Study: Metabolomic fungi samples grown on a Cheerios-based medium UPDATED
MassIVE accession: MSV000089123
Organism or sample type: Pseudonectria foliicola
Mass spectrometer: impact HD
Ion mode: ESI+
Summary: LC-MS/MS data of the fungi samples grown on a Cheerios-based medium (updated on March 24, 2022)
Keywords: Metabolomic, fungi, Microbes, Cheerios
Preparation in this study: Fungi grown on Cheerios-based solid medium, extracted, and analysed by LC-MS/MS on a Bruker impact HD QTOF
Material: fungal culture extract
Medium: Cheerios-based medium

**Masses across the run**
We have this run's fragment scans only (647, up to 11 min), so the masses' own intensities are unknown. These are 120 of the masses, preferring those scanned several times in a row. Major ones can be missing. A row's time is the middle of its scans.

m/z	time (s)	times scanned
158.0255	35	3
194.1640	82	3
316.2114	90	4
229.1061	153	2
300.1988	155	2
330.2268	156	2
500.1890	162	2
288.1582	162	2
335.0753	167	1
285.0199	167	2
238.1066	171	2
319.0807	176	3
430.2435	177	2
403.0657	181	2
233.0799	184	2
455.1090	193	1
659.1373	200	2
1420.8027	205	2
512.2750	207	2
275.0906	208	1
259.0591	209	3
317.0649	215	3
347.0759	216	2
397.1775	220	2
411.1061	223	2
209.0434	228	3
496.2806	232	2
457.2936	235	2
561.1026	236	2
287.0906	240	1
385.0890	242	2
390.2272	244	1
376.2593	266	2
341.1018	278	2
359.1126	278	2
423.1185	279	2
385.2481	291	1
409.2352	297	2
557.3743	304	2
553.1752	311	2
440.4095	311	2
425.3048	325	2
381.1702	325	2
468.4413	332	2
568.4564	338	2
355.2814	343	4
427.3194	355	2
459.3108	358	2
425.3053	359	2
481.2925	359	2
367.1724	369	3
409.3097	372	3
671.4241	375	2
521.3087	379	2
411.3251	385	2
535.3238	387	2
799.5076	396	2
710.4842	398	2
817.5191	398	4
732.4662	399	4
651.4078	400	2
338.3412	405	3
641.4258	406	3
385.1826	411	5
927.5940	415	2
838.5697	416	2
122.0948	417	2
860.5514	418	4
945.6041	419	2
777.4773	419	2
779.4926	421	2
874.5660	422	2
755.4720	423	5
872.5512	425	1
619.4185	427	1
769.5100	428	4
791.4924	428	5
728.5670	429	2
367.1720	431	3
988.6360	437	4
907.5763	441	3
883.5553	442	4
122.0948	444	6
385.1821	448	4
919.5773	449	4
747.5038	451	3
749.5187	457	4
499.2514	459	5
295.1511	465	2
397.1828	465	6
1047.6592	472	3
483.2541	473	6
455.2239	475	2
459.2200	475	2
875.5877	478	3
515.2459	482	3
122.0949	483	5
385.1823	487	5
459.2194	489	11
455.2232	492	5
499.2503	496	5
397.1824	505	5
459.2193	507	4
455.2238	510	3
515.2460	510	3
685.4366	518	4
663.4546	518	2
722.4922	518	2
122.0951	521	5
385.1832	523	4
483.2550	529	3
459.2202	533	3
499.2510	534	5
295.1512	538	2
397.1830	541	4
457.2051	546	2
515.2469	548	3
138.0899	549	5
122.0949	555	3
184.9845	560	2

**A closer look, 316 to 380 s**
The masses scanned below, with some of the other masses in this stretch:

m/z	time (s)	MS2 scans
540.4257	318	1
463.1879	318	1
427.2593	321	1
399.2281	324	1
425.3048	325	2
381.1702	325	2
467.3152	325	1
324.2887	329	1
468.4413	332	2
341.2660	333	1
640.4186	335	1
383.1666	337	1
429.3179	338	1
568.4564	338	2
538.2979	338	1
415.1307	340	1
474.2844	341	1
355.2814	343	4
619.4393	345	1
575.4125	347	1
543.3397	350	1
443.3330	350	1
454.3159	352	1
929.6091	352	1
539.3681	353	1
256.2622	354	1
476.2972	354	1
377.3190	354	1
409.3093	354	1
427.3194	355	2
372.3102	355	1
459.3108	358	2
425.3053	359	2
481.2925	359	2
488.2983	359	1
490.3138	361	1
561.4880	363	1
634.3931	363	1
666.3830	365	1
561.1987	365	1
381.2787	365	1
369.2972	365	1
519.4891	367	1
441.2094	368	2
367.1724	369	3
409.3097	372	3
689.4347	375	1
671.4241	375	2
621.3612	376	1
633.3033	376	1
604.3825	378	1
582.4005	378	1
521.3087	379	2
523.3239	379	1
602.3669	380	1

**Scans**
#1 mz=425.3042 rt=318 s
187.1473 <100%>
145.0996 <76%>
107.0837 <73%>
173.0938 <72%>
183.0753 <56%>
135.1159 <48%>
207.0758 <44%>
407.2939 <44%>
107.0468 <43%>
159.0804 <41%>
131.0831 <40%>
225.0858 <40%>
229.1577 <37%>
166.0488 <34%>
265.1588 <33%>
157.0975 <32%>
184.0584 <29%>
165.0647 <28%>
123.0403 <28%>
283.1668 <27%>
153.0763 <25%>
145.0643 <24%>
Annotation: Best ion formula, uncertain: C28H41O3+.

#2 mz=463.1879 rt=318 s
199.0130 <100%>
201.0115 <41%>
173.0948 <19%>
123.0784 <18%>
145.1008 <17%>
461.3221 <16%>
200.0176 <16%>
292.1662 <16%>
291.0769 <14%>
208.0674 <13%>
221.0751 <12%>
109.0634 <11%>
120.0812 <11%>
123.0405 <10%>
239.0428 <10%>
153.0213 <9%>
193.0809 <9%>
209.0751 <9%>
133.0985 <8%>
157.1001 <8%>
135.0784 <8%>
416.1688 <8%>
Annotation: By mass alone: 157.1001 C12H13+, 145.1008 C11H13+.

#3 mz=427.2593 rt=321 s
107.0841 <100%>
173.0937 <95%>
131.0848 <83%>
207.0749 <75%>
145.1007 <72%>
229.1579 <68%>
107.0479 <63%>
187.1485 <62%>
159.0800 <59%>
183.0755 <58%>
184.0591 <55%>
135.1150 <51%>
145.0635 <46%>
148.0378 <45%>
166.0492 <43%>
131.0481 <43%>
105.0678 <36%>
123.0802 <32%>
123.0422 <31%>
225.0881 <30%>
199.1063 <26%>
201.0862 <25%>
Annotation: C25H35N2O4+; most likely C25H34N2O4 as [M+H]+. No structure assigned.
Assigned peaks:
- m/z 107.0479 C7H7O+
- m/z 107.0841 C8H11+
- m/z 123.0802 C8H11O+
- m/z 131.0481 C9H7O+
- m/z 131.0848 C10H11+
- m/z 135.1150 C10H15+
- m/z 145.0635 C10H9O+
- m/z 145.1007 C11H13+
- m/z 148.0378 C8H6NO2+
- m/z 159.0800 C11H11O+
- m/z 166.0492 C8H8NO3+
- m/z 173.0937 C12H13O+
- m/z 183.0755 C8H11N2O3+
- m/z 184.0591 C8H10NO4+
- m/z 199.1063 C9H15N2O3+
- m/z 201.0862 C8H13N2O4+
- m/z 207.0749 C10H11N2O3+
- m/z 225.0881 C15H13O2+
- m/z 229.1579 C16H21O+

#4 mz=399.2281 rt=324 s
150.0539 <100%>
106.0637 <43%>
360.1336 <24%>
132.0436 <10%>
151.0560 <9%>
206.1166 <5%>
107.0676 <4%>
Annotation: C23H31N2O4+; most likely C23H30N2O4 as [M+H]+. No structure assigned. Likely class: Benzene and substituted derivatives.
Candidates for C23H30N2O4 [M+H]+, with the chance of each:
- 8% CC(C)(C)OC(=O)Nc1ccc(Cc2ccc(NC(=O)OC(C)(C)C)cc2)cc1
- 6% CC(C)COC(=O)Nc1ccc(Cc2ccc(NC(=O)OCC(C)C)cc2)cc1
- 6% CCCCOC(=O)Nc1ccc(Cc2ccc(NC(=O)OCCCC)cc2)cc1
- 80% other
Assigned peaks:
- m/z 106.0637 C7H8N+
- m/z 132.0436 C8H6NO+
- m/z 150.0539 C8H8NO2+
- m/z 206.1166 C12H16NO2+

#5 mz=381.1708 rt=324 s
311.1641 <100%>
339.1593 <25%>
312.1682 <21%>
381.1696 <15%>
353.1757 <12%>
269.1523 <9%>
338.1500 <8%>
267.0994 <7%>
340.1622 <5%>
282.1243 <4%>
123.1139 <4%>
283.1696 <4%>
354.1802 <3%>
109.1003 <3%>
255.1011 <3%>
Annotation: C23H25O5+; most likely C23H24O5 as [M+H]+. No structure assigned.

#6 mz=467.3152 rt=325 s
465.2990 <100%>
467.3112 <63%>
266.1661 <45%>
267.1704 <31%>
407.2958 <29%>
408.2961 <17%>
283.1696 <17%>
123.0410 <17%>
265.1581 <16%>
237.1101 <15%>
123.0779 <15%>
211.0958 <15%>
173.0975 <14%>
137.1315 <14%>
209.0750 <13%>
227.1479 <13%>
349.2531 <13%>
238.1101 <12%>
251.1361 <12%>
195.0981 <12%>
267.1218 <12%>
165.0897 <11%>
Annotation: Best ion formula, uncertain: C30H43O4+.

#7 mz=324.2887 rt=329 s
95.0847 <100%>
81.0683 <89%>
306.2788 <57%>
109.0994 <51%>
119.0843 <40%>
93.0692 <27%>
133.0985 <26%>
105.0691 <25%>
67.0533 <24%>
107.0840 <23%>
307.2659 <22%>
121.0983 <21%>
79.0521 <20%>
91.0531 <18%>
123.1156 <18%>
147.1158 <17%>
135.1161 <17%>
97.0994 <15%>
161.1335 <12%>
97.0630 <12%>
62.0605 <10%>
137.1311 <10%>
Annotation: C20H38NO2+; most likely C20H37NO2 as [M+H]+. No structure assigned.
Assigned peaks:
- m/z 62.0605 C2H8NO+
- m/z 67.0533 C5H7+
- m/z 81.0683 C6H9+
- m/z 91.0531 C7H7+
- m/z 93.0692 C7H9+
- m/z 95.0847 C7H11+
- m/z 97.0630 C6H9O+
- m/z 97.0994 C7H13+
- m/z 105.0691 C8H9+
- m/z 107.0840 C8H11+
- m/z 109.0994 C8H13+
- m/z 119.0843 C9H11+
- m/z 123.1156 C9H15+
- m/z 135.1161 C10H15+
- m/z 137.1311 C10H17+
- m/z 147.1158 C11H15+
- m/z 306.2788 C20H36NO+ loss of H2O

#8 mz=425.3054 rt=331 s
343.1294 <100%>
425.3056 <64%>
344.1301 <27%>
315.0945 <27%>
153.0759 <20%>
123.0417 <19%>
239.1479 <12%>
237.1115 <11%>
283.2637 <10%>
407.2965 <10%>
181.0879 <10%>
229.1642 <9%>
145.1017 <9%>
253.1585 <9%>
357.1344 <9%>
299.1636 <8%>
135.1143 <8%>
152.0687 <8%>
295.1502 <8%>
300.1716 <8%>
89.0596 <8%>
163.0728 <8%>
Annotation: By mass alone: 89.0596 C4H9O2+.

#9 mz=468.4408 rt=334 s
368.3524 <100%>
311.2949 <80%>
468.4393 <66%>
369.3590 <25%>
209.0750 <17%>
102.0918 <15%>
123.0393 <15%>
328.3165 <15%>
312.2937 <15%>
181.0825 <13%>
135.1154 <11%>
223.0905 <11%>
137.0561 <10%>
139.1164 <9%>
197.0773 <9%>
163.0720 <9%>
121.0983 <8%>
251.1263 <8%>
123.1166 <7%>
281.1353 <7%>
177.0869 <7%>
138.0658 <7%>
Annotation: Best ion formula, uncertain: C29H58NO3+. This scan alone may not settle the call.

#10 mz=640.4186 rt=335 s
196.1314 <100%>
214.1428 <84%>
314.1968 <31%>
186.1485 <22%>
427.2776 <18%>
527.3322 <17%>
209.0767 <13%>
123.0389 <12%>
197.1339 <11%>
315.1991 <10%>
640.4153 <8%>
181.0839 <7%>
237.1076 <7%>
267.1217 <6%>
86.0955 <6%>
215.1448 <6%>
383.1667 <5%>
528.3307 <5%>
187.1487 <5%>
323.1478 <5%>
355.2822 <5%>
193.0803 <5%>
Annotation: C33H57N3O9, [M+H]+: Enniatin B or an isomer (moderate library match). CC(C)C1OC(=O)C(C(C)C)N(C)C(=O)C(C(C)C)OC(=O)C(C(C)C)N(C)C(=O)C(C(C)C)OC(=O)C(C(C)C)N(C)C1=O. Compound class: Organic acids and derivatives > Peptidomimetics.
Assigned peaks:
- m/z 86.0955 C5H12N+
- m/z 186.1485 C10H20NO2+
- m/z 196.1314 C11H18NO2+
- m/z 214.1428 C11H20NO3+
- m/z 314.1968 C19H26N2O2+•
- m/z 427.2776 C22H39N2O6+
- m/z 528.3307 C31H46NO6+
- m/z 640.4153 precursor

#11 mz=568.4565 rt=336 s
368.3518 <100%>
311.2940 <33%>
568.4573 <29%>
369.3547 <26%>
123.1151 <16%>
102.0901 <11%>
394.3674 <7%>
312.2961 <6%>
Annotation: C33H62NO6+; most likely C33H61NO6 as [M+H]+. No structure assigned.
Candidates for C33H61NO6 [M+H]+, with the chance of each:
- 21% CCCCCCCCCCCCCCCCCC(=O)OCCN1C(C)(C)CC(OC(=O)CCC(=O)O)CC1(C)C (in silico)
- 79% other
Assigned peaks:
- m/z 102.0901 C5H12NO+
- m/z 123.1151 C9H15+
- m/z 311.2940 C20H39O2+
- m/z 368.3518 C23H46NO2+
- m/z 394.3674 C25H48NO2+
- m/z 568.4573 precursor

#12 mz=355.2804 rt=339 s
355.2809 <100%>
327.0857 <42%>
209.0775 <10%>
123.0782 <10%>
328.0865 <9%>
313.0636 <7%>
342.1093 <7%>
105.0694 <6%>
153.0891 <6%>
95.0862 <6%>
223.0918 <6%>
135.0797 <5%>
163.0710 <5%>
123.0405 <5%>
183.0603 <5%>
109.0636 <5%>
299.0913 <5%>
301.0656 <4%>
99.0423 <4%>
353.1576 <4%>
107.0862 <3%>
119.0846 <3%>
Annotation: By mass alone: 119.0846 C9H11+, 105.0694 C8H9+.

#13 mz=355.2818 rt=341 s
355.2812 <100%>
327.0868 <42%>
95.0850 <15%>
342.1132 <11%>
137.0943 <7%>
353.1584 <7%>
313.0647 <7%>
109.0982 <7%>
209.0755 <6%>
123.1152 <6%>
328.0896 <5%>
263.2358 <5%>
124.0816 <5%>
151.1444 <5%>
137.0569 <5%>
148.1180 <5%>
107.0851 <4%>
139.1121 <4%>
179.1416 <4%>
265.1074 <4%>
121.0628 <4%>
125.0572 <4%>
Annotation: Best ion formula, uncertain: C21H39O4+. This scan alone may not settle the call.

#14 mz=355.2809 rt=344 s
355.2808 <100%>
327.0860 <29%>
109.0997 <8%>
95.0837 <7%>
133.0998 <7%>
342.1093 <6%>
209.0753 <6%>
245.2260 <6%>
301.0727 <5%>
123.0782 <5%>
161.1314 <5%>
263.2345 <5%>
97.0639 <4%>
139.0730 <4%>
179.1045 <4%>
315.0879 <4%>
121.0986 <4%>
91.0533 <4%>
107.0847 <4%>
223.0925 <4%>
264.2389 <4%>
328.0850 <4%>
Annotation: Best ion formula, uncertain: C21H39O4+. This scan alone may not settle the call.

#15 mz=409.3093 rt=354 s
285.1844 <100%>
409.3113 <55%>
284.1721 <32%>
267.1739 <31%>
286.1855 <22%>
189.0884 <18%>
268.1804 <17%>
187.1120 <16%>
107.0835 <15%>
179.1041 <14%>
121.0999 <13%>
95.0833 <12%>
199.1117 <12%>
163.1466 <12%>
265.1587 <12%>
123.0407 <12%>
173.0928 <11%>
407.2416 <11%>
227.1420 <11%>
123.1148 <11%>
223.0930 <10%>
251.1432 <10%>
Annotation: By mass alone: 163.1466 C12H19+, 121.0999 C9H13+.

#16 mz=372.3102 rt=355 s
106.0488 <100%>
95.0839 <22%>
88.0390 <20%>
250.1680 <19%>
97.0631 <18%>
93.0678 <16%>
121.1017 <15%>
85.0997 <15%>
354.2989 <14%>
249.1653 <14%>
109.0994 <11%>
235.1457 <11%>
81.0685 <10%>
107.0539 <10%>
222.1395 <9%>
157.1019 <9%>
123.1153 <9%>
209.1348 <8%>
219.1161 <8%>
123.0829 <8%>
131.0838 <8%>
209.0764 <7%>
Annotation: Ion formula C21H42NO4+; adduct and structure open. Likely class: Carboxylic acids and derivatives.
Assigned peaks:
- m/z 81.0685 C6H9+
- m/z 85.0997 C6H13+
- m/z 88.0390 C3H6NO2+
- m/z 95.0839 C7H11+
- m/z 97.0631 C6H9O+
- m/z 106.0488 C3H8NO3+
- m/z 109.0994 C8H13+
- m/z 123.1153 C9H15+
- m/z 131.0838 C10H11+
- m/z 354.2989 C21H40NO3+ loss of H2O

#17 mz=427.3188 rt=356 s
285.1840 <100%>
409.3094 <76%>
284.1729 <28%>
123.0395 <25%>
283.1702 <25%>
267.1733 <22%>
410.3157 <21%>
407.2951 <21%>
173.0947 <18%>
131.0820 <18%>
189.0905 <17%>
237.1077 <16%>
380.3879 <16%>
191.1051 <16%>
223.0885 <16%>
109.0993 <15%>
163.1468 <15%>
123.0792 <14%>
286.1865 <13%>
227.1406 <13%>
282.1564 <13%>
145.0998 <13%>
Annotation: Ion formula C28H43O3+; adduct and structure open.
Assigned peaks:
- m/z 109.0993 C8H13+
- m/z 123.0792 C8H11O+
- m/z 145.0998 C11H13+
- m/z 163.1468 C12H19+
- m/z 173.0947 C12H13O+
- m/z 189.0905 C12H13O2+
- m/z 191.1051 C12H15O2+
- m/z 227.1406 C16H19O+
- m/z 267.1733 C19H23O+
- m/z 284.1729 C19H24O2+•
- m/z 285.1840 C19H25O2+
- m/z 409.3094 C28H41O2+ loss of H2O

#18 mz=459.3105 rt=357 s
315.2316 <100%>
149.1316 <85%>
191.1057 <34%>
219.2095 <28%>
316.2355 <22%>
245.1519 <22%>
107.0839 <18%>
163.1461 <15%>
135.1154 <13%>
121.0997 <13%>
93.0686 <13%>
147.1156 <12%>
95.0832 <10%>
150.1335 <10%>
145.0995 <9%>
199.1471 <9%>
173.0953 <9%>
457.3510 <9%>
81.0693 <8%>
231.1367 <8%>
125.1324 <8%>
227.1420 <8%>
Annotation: C28H43O5+; most likely C28H42O5 as [M+H]+. No structure assigned.
Candidates for C28H42O5 [M+H]+, with the chance of each:
- 19% Chaxine B, CC(C)C(C)C=CC(C)C1CCC2C(=CC(=O)OC3(C)CCC(O)CC3=O)C(=O)CCC21C
- 81% other
Assigned peaks:
- m/z 81.0693 C6H9+
- m/z 93.0686 C7H9+
- m/z 107.0839 C8H11+
- m/z 121.0997 C9H13+
- m/z 125.1324 C9H17+
- m/z 135.1154 C10H15+
- m/z 145.0995 C11H13+
- m/z 147.1156 C11H15+
- m/z 149.1316 C11H17+
- m/z 163.1461 C12H19+
- m/z 173.0953 C12H13O+
- m/z 191.1057 C12H15O2+
- m/z 199.1471 C15H19+
- m/z 219.2095 C16H27+
- m/z 227.1420 C16H19O+
- m/z 231.1367 C15H19O2+
- m/z 245.1519 C16H21O2+
- m/z 315.2316 C21H31O2+

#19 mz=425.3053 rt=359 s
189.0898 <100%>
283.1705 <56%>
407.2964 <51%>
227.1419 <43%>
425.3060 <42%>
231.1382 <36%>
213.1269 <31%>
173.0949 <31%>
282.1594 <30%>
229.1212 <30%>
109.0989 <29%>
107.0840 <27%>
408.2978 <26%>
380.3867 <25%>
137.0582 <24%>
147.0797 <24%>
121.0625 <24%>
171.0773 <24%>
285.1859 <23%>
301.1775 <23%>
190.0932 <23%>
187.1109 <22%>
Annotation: Ion formula C28H41O3+; adduct and structure open.
Assigned peaks:
- m/z 107.0840 C8H11+
- m/z 137.0582 C8H9O2+
- m/z 147.0797 C10H11O+
- m/z 173.0949 C12H13O+
- m/z 187.1109 C13H15O+
- m/z 189.0898 C12H13O2+
- m/z 213.1269 C15H17O+
- m/z 227.1419 C16H19O+
- m/z 229.1212 C15H17O2+
- m/z 282.1594 C19H22O2+•
- m/z 301.1775 C19H25O3+
- m/z 408.2978 C28H40O2+•
- m/z 425.3060 precursor

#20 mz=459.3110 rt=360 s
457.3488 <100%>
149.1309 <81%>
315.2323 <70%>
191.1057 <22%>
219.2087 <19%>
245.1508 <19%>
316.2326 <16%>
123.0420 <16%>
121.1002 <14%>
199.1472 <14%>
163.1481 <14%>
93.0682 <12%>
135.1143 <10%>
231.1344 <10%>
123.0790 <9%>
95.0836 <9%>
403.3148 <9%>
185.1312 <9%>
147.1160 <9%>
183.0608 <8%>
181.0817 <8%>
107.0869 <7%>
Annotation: C28H43O5+; most likely C28H42O5 as [M+H]+. No structure assigned.

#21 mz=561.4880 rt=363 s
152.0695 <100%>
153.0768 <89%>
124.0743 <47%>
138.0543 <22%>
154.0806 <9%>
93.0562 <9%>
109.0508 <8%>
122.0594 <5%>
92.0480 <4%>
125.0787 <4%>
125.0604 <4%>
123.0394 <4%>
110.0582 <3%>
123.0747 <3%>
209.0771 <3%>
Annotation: Ion formula C36H65O4+; adduct and structure open. This scan alone may not settle the call. Much of the strong signal is not assigned to this ion.

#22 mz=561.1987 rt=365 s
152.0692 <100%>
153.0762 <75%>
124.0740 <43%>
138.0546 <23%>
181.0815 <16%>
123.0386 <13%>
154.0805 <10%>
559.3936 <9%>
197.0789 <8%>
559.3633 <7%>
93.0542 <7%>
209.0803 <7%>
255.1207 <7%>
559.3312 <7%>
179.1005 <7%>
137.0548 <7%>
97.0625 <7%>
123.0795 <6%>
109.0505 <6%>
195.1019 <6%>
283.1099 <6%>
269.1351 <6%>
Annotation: By mass alone: 138.0546 C7H8NO2+, 93.0542 C3H9O3+.

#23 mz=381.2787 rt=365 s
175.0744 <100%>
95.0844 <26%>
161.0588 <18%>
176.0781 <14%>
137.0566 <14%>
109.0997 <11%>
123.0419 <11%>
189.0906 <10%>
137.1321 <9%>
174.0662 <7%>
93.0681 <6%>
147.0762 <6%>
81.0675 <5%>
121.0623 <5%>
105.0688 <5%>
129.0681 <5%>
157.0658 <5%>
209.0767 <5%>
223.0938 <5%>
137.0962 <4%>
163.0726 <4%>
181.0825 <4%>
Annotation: Best ion formula, uncertain: C26H37O2+.
Candidates for C26H36O2 [M+H]+, with the chance of each:
- 8% CC(C)=CCCC(C)=CCCC(C)=CCCC(C)=CCC1=CC(=O)C=CC1=O
- 7% CC(C)=CCCC(C)=CCC(CC1=CC(=O)C=CC1=O)=C(C)CCC=C(C)C
- 5% CC(C)=CCCC(C)=CCCC(C)=CCCC1(C)C=Cc2cc(O)ccc2O1
- 5% CC(=CCCC1(C)C=Cc2cc(O)ccc2O1)CCC1=C(C)CCCC1(C)C
- 75% other
Assigned peaks:
- m/z 93.0681 C7H9+
- m/z 95.0844 C7H11+
- m/z 105.0688 C8H9+
- m/z 109.0997 C8H13+
- m/z 129.0681 C10H9+
- m/z 137.1321 C10H17+
- m/z 161.0588 C10H9O2+
- m/z 175.0744 C11H11O2+
- m/z 189.0906 C12H13O2+

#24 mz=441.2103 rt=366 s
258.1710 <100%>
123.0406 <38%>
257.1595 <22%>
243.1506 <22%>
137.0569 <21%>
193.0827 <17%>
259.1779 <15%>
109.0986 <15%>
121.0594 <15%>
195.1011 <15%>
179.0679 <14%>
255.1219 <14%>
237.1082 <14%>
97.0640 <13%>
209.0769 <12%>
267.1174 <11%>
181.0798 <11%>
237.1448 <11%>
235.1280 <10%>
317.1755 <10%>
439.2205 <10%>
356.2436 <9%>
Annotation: Best ion formula, uncertain: C20H34NaO9+. This scan alone may not settle the call.
Assigned peaks:
- m/z 97.0640 C6H9O+
- m/z 137.0569 C6H10NaO2+
- m/z 179.0679 C10H11O3+
- m/z 193.0827 C9H14NaO3+
- m/z 195.1011 C11H15O3+
- m/z 209.0769 C9H14NaO4+
- m/z 235.1280 C12H20NaO3+
- m/z 237.1082 C11H18NaO4+
- m/z 237.1448 C12H22NaO3+
- m/z 255.1219 C13H19O5+
- m/z 267.1174 C12H20NaO5+

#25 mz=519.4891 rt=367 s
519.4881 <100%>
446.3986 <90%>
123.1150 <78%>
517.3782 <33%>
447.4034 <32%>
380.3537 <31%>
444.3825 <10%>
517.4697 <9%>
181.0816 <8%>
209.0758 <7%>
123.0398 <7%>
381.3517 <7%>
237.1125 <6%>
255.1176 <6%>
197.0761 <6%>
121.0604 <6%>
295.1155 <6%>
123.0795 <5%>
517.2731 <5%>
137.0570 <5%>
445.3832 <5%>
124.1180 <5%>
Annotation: C33H63N2O2+; most likely C33H62N2O2 as [M+H]+. No structure assigned. This scan alone may not settle the call.
Candidates for C33H62N2O2 [M+H]+, with the chance of each:
- 13% CCCCCCCCCCCCCCCCCCCCC1CC(=O)N(C2CC(C)(C)NC(C)(C)C2)C1=O (in silico)
- 87% other
Assigned peaks:
- m/z 123.0795 C8H11O+
- m/z 123.1150 C9H15+
- m/z 446.3986 C29H52NO2+ loss of C4H11N
- m/z 519.4881 precursor

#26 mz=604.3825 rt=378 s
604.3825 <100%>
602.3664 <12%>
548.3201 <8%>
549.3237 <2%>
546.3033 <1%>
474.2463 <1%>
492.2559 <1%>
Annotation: Ranked ion formulas (unconfirmed): C34H54NO8+, score 0.32.

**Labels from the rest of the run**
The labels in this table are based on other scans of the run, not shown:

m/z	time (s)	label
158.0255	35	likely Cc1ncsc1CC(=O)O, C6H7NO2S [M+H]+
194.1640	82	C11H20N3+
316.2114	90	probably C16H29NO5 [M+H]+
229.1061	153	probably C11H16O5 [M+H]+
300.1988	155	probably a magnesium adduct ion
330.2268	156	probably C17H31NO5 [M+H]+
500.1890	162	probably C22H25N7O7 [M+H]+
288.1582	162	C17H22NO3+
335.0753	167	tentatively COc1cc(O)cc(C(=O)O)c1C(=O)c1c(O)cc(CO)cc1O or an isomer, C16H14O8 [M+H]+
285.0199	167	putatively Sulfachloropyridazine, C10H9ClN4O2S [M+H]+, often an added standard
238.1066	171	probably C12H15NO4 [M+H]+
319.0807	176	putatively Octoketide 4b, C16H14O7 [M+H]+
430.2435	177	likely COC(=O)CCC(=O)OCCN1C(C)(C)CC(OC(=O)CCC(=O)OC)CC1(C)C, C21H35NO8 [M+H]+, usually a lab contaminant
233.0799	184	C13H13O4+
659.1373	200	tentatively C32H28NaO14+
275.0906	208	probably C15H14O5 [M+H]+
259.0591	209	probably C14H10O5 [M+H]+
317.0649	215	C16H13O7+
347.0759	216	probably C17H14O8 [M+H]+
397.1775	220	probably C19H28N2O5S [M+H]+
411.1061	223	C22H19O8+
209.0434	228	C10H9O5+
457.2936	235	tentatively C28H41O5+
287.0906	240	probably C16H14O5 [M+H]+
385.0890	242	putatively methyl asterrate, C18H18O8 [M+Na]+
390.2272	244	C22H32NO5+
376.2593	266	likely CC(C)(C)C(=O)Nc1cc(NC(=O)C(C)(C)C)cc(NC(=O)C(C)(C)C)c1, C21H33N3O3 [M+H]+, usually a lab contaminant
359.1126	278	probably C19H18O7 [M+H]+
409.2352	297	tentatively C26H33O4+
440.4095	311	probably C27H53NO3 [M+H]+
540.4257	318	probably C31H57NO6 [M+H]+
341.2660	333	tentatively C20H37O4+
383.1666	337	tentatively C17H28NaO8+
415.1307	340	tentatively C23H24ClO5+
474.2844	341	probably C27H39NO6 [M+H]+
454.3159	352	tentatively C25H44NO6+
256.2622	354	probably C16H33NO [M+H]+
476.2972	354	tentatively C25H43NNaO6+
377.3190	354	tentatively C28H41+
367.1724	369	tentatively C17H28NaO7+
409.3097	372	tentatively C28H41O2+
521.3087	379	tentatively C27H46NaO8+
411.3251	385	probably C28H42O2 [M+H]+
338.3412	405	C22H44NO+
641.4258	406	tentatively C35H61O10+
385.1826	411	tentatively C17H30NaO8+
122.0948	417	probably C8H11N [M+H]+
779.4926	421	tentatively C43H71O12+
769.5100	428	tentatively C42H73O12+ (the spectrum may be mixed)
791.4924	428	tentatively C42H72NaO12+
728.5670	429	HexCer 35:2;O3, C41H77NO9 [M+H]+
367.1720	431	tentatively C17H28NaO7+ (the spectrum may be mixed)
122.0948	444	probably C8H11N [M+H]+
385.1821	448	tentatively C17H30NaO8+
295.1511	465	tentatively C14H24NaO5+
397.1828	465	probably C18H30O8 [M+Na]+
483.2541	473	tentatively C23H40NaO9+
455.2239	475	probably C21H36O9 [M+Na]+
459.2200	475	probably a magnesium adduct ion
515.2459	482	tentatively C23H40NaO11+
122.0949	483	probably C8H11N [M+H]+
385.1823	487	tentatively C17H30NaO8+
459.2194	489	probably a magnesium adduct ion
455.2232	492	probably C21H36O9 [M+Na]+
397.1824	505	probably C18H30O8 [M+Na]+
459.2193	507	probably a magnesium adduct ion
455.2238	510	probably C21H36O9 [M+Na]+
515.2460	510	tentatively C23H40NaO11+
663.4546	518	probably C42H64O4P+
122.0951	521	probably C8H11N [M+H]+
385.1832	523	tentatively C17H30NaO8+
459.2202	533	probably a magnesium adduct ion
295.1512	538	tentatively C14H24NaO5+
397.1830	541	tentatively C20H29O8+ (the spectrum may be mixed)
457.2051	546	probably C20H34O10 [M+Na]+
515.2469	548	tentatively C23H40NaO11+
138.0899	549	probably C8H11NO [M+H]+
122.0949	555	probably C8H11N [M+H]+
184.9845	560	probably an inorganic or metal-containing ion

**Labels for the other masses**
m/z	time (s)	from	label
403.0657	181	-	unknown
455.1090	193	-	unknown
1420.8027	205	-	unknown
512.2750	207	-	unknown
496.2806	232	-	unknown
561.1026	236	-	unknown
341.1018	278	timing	probably [M+H-H2O]+ of the molecule that gives 359.1126 (C19H18O7)
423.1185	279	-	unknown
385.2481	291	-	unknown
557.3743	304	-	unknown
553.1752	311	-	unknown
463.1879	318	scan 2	unknown
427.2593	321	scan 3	probably C25H34N2O4 [M+H]+
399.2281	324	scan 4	probably C23H30N2O4 [M+H]+
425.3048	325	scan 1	tentatively C28H41O3+
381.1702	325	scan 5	probably C23H24O5 [M+H]+
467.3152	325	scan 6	tentatively C30H43O4+
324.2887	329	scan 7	probably C20H37NO2 [M+H]+
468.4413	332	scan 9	tentatively C29H58NO3+
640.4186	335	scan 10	tentatively Enniatin B or an isomer, C33H57N3O9 [M+H]+
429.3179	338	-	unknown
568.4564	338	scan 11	probably C33H61NO6 [M+H]+
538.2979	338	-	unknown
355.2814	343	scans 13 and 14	tentatively C21H39O4+
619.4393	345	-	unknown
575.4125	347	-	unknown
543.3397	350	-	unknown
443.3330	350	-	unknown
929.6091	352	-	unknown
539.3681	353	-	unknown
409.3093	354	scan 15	unknown
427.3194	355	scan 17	C28H43O3+
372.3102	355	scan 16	C21H42NO4+
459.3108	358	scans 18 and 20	probably C28H42O5 [M+H]+
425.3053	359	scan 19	C28H41O3+
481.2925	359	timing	probably [M+Na]+ of the molecule that gives 459.3108 (C28H42O5)
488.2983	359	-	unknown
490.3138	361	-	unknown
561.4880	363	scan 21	probably C36H65O4+ (the spectrum may be mixed)
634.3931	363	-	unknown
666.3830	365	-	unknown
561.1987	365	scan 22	unknown
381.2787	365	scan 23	tentatively C26H37O2+
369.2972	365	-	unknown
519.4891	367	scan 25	probably C33H62N2O2 [M+H]+
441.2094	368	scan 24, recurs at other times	tentatively C20H34NaO9+ (perhaps background, or a peak's tail)
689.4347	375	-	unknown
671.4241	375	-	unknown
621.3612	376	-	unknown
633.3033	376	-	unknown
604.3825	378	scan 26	unknown
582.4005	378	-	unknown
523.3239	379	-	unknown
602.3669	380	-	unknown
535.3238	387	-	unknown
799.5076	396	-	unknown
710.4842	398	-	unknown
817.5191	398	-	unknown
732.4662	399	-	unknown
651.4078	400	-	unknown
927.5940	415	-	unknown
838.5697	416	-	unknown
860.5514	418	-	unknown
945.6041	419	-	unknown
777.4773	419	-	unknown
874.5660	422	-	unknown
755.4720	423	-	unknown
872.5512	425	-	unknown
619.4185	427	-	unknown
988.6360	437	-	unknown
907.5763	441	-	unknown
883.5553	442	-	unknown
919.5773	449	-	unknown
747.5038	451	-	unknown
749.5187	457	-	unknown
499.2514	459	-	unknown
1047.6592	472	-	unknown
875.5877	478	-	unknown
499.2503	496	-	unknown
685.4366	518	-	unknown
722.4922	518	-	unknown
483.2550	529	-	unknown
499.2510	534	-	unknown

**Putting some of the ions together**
- At 278 s, 2 masses probably come from one molecule, C19H18O7: 359.1126 [M+H]+ and 341.1018 [M+H-H2O]+.
- At 358 s, 2 masses probably come from one molecule, C28H42O5: 459.3108 [M+H]+ and 481.2925 [M+Na]+.